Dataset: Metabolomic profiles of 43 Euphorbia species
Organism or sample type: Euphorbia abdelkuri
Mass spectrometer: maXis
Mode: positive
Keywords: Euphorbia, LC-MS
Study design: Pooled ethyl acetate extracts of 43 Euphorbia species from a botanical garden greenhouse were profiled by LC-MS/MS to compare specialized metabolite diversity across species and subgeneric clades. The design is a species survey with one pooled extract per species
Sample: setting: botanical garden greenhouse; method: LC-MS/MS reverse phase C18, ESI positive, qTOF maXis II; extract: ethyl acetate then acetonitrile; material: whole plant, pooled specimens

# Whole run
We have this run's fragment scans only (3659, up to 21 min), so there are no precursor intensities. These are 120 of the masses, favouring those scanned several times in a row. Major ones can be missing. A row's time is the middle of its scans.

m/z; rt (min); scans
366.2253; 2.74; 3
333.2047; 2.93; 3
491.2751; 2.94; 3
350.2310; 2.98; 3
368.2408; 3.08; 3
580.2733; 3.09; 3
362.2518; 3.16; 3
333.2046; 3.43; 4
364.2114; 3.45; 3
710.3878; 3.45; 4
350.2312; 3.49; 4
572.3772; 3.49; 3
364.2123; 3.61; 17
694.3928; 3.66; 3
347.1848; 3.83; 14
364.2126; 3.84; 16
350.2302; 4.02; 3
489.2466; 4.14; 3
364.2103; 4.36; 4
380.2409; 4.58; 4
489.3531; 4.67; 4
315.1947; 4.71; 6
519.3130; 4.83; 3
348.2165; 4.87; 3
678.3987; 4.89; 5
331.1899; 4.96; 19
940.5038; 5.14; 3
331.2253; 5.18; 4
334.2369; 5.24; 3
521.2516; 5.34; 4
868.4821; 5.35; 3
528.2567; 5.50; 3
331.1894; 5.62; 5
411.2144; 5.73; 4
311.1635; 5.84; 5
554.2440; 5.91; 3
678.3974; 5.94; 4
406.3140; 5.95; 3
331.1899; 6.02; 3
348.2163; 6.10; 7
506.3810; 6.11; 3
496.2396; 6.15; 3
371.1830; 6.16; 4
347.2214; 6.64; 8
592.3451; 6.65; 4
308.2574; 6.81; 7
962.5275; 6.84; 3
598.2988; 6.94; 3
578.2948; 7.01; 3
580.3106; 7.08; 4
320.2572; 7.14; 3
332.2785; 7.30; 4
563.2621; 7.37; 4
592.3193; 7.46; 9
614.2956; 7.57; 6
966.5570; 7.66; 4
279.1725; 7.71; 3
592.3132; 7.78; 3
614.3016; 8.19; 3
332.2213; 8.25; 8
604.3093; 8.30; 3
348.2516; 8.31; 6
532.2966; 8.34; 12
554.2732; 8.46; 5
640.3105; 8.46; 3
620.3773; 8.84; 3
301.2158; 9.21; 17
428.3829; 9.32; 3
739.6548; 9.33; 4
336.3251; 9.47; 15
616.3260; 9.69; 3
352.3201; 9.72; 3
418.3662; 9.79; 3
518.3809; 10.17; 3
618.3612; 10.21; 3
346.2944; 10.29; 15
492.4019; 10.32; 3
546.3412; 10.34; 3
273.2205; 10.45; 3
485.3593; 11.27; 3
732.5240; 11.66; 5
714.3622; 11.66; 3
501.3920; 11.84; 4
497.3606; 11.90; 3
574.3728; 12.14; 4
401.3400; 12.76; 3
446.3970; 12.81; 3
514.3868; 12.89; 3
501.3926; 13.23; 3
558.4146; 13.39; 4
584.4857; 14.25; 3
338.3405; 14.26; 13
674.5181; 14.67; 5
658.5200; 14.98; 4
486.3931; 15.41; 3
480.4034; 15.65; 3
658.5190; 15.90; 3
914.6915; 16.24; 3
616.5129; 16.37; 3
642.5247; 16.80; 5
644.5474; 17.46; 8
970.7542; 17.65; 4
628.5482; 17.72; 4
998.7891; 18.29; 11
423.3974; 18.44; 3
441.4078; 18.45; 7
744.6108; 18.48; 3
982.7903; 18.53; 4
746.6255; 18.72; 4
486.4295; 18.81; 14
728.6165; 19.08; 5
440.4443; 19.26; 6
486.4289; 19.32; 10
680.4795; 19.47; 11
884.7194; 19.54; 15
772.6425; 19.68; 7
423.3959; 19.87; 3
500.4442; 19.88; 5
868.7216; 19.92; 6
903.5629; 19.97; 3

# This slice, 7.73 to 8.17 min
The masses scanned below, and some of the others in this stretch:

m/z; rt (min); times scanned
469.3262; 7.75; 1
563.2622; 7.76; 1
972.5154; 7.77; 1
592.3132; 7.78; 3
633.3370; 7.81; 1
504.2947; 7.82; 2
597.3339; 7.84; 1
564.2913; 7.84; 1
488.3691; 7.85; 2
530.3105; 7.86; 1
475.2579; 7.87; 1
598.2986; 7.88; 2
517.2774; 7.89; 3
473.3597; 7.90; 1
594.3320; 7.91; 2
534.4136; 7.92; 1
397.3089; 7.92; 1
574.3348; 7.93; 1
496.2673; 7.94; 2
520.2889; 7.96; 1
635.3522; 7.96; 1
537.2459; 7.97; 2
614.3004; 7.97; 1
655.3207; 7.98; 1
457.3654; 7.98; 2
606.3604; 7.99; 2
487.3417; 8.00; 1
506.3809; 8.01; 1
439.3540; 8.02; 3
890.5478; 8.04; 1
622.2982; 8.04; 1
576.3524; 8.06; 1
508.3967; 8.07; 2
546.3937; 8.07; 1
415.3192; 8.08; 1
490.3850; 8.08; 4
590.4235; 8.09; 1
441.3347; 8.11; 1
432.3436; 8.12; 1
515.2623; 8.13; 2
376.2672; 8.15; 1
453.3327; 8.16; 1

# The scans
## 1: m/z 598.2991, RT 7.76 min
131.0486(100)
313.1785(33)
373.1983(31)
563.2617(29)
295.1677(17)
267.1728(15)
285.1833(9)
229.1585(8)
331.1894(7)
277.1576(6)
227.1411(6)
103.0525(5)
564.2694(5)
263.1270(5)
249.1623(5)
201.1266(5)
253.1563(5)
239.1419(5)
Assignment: C33H44NO9+; most likely C33H40O9 as [M+NH4]+. No structure assigned.
Fragment ions:
- 563.2617: C33H39O8+ (H2O + NH3 lost)
- 373.1983: C22H29O5+
- 331.1894: C20H27O4+
- 313.1785: C20H25O3+
- 295.1677: C20H23O2+
- 285.1833: C19H25O2+
- 277.1576: C20H21O+
- 267.1728: C19H23O+
- 263.1270: C15H19O4+
- 253.1563: C18H21O+
- 249.1623: C19H21+
- 239.1419: C17H19O+
- 227.1411: C16H19O+
- 201.1266: C14H17O+
- 131.0486: C9H7O+

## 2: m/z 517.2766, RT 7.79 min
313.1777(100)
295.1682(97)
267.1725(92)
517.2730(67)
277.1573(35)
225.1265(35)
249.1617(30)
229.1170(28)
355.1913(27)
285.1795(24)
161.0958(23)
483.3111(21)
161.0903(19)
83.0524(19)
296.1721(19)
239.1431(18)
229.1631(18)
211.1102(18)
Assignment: Low-mass fragments fit 161.0903 C6H13N2O3+. No formula scored well. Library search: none.

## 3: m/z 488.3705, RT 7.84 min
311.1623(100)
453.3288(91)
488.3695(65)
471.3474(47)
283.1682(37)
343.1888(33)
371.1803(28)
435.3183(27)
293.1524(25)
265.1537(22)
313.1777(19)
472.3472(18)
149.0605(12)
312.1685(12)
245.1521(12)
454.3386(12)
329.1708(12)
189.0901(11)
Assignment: Ion formula probably C30H50NO4+. Some main peaks are unassigned, so the spectrum may be mixed.

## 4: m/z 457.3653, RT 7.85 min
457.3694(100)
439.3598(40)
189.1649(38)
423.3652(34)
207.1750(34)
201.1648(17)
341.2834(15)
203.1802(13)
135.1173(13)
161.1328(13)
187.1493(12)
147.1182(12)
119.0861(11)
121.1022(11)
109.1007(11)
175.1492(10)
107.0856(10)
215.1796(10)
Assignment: Low-mass fragments fit 109.1007 C8H13+. No formula scored well. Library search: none.

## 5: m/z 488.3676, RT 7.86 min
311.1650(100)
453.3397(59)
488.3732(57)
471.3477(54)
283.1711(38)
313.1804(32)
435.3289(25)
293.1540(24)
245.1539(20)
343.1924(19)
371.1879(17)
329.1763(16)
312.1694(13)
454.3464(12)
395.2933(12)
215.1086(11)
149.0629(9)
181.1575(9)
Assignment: No formula scored well. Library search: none.

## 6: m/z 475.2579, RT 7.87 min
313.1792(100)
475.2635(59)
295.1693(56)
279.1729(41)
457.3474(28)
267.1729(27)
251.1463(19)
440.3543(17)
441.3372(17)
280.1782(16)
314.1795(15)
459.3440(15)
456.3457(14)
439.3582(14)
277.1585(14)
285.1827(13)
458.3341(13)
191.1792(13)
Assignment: No formula scored well. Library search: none.

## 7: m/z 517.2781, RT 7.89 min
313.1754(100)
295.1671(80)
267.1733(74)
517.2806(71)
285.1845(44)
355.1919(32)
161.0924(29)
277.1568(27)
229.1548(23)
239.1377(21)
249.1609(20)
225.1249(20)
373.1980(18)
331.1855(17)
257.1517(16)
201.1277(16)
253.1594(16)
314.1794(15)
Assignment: No formula scored well. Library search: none.

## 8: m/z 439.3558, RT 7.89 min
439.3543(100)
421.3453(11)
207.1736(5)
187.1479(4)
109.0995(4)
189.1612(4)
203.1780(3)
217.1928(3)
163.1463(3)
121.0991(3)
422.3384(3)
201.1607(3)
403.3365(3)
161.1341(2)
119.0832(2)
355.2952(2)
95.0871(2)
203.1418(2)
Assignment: Ion formula probably C30H47O2+. A better scan would help confirm this.

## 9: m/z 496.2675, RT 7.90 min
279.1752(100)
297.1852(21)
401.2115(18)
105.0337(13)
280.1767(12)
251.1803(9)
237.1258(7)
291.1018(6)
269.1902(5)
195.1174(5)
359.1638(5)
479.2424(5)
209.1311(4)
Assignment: The ion is C29H38NO6+. A better scan would help confirm this.

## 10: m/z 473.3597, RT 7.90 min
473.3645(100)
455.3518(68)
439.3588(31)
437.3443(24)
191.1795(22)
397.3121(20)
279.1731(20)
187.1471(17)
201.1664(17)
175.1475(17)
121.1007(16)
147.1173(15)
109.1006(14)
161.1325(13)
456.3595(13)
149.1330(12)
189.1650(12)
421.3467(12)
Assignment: Low-mass fragments fit 109.1006 C8H13+. No formula scored well. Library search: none.

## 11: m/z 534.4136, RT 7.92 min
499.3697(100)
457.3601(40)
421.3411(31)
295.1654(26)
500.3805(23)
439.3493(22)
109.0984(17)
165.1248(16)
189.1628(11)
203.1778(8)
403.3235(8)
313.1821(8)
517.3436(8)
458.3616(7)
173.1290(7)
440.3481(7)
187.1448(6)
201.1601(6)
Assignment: Ion formula probably C32H56NO5+. Some main peaks are unassigned, so the spectrum may be mixed.

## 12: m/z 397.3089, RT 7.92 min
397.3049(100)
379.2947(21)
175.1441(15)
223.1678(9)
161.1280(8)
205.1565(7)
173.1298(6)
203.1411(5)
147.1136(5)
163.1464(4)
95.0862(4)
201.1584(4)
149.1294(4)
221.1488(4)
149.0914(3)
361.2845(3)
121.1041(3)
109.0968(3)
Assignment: Low-mass fragments fit 163.1464 C12H19+, 149.0914 C5H13N2O3+. No formula scored well. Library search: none.

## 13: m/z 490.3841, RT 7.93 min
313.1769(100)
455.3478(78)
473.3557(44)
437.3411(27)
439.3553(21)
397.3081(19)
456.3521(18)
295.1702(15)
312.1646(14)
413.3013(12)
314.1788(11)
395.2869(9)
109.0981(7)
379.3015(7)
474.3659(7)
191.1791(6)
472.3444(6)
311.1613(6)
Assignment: Ion formula probably C30H52NO4+. A better scan would help confirm this.

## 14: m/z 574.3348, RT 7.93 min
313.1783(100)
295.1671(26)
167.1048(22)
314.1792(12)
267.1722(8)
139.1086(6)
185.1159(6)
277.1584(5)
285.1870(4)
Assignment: C32H48NO8+; most likely C32H44O8 as [M+NH4]+. No structure assigned. Likely class: Prenol lipids.
Fragment ions:
- 313.1783: C20H25O3+
- 295.1671: C20H23O2+
- 267.1722: C19H23O+
- 185.1159: C10H17O3+
- 167.1048: C10H15O2+

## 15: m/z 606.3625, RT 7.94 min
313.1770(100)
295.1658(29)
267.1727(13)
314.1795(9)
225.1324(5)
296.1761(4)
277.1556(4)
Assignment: The ion is C33H52NO9+.
Fragment ions:
- 313.1770: C20H25O3+
- 277.1556: C20H21O+
- 267.1727: C19H23O+
- 225.1324: C9H21O6+

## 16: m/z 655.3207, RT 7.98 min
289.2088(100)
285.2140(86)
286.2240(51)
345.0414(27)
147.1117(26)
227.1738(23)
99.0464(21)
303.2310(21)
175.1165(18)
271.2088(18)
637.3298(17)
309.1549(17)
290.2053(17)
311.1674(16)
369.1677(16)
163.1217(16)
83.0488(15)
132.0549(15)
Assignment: Low-mass fragments fit 163.1217 C10H15N2+, 147.1117 C6H15N2O2+, 132.0549 C7H6N3+, 83.0488 C5H7O+. No formula scored well. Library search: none.

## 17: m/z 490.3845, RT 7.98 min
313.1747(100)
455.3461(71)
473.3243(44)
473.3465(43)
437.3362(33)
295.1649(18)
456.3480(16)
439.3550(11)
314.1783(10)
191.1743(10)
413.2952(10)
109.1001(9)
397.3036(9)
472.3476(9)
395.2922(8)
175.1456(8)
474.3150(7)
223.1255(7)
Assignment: Ion formula probably C30H52NO4+. A better scan would help confirm this. Some main peaks are unassigned, so the spectrum may be mixed.

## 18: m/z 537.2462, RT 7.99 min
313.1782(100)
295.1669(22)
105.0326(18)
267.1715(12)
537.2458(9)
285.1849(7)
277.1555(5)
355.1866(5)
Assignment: The ion is C31H37O8+.
Fragment ions:
- 537.2458: precursor
- 355.1866: C22H27O4+
- 313.1782: C20H25O3+
- 295.1669: C20H23O2+
- 267.1715: C19H23O+
- 105.0326: C7H5O+

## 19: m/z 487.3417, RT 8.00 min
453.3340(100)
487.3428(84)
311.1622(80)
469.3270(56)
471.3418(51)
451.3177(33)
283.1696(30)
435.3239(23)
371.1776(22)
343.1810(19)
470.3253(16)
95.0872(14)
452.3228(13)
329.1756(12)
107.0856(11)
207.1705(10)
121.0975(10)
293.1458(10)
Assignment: No formula scored well. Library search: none.

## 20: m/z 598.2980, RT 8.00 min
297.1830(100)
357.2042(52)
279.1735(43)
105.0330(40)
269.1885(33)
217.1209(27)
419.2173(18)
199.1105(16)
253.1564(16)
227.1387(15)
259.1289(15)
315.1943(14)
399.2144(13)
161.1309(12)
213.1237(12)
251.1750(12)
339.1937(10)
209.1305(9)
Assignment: Likely Euphorbia factor L7b, CC(=O)OCC1=CCC2C(C=C(C)C(=O)C3(OC(C)=O)CC(C)C(OC(=O)c4ccccc4)C3C1OC(C)=O)C2(C)C or a close isomer (C33H40O9, [M+NH4]+).
Fragment ions:
- 419.2173: C27H31O4+
- 399.2144: C24H31O5+
- 357.2042: C22H29O4+
- 339.1937: C22H27O3+
- 315.1943: C20H27O3+
- 297.1830: C20H25O2+
- 279.1735: C20H23O+
- 269.1885: C19H25O+
- 253.1564: C18H21O+
- 217.1209: C14H17O2+
- 209.1305: C16H17+
- 199.1105: C14H15O+
- 161.1309: C12H17+
- 105.0330: C7H5O+

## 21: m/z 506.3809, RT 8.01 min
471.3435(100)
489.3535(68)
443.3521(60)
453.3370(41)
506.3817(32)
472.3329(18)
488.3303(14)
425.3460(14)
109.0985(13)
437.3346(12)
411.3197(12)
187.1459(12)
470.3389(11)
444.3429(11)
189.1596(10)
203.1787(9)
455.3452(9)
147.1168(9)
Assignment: Ion formula probably C30H52NO5+. This spectrum alone may not be enough to confirm it.

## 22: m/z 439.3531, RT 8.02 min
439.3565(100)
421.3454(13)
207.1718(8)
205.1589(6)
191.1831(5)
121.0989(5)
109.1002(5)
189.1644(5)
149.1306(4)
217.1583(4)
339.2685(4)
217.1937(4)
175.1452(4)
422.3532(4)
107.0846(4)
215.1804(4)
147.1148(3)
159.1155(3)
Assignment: Ion formula probably C30H47O2+. A better scan would help confirm this.

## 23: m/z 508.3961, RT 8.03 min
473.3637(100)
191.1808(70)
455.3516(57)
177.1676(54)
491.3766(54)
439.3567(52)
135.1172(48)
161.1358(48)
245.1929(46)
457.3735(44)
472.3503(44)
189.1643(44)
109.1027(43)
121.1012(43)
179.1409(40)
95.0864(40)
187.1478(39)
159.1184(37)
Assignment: No formula scored well. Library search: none.

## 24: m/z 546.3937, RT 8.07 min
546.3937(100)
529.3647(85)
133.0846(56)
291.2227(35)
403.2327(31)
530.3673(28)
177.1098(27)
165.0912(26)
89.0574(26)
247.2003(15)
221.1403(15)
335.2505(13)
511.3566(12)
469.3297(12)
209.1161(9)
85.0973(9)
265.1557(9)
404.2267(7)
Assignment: Precursor loses NH3 to 529.3647, H2O + NH3 to 511.3566. No formula scored well. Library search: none.

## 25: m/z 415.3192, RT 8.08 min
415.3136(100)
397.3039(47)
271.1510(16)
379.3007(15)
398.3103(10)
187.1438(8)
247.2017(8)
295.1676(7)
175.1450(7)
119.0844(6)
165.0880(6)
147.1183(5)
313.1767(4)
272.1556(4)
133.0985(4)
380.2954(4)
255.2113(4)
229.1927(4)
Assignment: Low-mass fragments fit 119.0844 C9H11+. No formula scored well. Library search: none.

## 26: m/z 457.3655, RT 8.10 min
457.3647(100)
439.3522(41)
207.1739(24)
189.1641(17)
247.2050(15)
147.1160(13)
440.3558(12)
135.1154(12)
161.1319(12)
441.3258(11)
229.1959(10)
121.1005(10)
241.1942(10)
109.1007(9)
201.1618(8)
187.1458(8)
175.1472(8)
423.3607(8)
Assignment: The ion is C30H49O3+.
Fragment ions:
- 457.3647: precursor
- 439.3522: C30H47O2+ (H2O lost)
- 247.2050: C17H27O+
- 241.1942: C18H25+
- 207.1739: C14H23O+
- 201.1618: C15H21+
- 175.1472: C13H19+
- 161.1319: C12H17+
- 147.1160: C11H15+
- 135.1154: C10H15+
- 109.1007: C8H13+

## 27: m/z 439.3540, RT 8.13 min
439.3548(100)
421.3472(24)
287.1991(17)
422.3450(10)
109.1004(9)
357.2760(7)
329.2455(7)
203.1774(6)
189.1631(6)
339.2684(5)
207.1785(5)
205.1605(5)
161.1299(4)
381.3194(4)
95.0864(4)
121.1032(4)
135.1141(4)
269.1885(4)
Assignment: Ion formula probably C30H47O2+.

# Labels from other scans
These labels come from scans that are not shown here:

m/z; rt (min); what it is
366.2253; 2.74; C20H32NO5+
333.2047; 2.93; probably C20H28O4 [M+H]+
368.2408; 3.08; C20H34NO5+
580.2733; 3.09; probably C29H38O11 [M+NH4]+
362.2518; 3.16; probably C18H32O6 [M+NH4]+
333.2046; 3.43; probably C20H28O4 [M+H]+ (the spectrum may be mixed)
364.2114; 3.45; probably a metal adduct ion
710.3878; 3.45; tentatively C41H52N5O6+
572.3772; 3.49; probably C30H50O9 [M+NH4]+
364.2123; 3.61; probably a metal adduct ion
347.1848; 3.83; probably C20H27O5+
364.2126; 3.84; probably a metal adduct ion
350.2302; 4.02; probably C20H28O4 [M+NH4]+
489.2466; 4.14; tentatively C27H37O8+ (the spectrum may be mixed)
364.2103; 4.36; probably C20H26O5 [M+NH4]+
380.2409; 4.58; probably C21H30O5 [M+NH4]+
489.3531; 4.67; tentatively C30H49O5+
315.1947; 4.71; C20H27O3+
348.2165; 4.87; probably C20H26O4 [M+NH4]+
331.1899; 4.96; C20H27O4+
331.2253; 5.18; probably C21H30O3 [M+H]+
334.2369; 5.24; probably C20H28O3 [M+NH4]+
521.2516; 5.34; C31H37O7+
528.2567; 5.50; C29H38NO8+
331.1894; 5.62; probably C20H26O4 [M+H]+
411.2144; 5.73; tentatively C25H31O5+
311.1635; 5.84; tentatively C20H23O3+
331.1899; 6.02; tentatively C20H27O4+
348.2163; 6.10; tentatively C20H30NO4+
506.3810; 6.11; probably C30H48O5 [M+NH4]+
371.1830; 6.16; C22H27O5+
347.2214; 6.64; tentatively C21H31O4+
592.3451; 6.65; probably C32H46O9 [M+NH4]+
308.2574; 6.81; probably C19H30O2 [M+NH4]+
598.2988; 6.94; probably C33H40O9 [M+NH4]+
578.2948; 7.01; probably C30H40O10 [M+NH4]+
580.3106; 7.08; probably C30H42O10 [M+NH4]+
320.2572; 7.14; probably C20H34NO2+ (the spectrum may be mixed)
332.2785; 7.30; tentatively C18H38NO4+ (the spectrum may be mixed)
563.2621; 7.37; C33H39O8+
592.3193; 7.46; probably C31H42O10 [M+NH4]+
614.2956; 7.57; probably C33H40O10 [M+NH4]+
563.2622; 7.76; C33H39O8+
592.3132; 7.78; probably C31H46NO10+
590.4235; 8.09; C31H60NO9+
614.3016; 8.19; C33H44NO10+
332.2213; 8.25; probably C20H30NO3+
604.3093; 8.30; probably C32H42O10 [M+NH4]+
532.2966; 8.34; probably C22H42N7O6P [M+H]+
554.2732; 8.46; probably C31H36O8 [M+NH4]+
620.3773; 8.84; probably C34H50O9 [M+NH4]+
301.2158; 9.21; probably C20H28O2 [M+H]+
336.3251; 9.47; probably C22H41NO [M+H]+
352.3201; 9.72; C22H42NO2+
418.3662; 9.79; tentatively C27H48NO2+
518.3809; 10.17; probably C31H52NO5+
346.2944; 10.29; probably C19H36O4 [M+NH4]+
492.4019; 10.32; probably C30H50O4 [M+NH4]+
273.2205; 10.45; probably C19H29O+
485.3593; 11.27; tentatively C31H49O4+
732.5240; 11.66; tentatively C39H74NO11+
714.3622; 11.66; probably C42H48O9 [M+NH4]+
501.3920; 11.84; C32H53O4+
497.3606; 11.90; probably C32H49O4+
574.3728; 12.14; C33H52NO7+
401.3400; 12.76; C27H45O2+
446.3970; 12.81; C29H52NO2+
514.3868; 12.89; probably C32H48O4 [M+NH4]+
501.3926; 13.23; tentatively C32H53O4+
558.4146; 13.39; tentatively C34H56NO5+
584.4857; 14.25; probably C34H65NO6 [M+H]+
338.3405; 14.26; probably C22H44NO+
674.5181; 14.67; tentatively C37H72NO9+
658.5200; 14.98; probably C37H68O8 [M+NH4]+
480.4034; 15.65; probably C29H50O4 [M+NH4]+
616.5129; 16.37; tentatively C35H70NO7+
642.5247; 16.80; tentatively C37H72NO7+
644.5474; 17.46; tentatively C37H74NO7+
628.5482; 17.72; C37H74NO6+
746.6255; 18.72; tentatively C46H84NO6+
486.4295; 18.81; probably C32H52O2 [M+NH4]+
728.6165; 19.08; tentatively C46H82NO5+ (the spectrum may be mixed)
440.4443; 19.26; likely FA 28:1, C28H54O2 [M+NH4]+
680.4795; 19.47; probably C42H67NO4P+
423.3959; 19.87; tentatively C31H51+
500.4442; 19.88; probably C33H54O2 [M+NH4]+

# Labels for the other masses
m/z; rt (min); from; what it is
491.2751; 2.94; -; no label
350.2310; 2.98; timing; probably [M+NH4]+ of the molecule that gives 333.2047 (C20H28O4)
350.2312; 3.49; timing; probably [M+NH4]+ of the molecule that gives 333.2046 (C20H28O4)
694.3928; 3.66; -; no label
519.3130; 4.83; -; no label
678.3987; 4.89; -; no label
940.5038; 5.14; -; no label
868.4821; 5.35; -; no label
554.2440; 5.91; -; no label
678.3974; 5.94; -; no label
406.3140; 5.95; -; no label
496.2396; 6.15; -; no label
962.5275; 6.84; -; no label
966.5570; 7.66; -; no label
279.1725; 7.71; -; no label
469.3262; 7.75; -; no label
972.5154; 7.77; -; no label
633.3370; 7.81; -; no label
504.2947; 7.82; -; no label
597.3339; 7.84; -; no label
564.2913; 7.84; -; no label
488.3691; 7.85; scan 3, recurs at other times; tentatively C30H50NO4+ (the spectrum may be mixed) (perhaps background, or a peak's tail)
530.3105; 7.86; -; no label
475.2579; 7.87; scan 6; no label
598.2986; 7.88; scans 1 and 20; likely Euphorbia factor L7b or an isomer, C33H40O9 [M+NH4]+
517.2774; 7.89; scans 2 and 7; no label
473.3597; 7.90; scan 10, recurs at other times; no label (perhaps background, or a peak's tail)
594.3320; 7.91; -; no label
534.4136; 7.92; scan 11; tentatively C32H56NO5+ (the spectrum may be mixed)
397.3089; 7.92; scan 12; no label
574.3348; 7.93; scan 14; probably C32H44O8 [M+NH4]+
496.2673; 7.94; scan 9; probably C29H38NO6+
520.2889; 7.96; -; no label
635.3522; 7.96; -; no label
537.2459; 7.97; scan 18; C31H37O8+
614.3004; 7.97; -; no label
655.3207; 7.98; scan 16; no label
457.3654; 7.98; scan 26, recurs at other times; C30H49O3+ (perhaps background, or a peak's tail)
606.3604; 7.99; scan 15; C33H52NO9+
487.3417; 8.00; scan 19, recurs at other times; no label (perhaps background, or a peak's tail)
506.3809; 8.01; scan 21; tentatively C30H52NO5+
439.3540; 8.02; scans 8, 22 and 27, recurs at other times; tentatively C30H47O2+ (perhaps background, or a peak's tail)
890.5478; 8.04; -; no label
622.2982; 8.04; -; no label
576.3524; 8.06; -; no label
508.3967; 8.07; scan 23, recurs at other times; no label (perhaps background, or a peak's tail)
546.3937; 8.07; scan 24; no label
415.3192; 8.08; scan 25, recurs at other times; no label (perhaps background, or a peak's tail)
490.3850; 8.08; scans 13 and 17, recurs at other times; tentatively C30H52NO4+ (perhaps background, or a peak's tail)
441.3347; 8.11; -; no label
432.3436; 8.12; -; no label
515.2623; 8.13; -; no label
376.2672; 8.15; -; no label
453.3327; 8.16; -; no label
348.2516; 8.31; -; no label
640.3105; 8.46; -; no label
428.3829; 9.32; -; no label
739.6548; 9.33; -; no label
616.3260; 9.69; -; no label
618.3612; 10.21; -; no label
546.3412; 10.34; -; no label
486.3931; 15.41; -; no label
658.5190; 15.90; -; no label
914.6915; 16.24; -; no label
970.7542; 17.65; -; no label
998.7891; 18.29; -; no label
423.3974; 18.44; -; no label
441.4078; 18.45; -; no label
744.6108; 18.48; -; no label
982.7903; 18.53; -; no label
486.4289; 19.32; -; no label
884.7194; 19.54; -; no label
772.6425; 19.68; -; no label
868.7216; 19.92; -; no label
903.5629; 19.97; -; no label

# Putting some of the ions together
- At 2.93 min, 2 masses probably come from one molecule, C20H28O4: 333.2047 [M+H]+ and 350.2310 [M+NH4]+.
- At 3.43 min, 2 masses probably come from one molecule, C20H28O4: 333.2046 [M+H]+ and 350.2312 [M+NH4]+.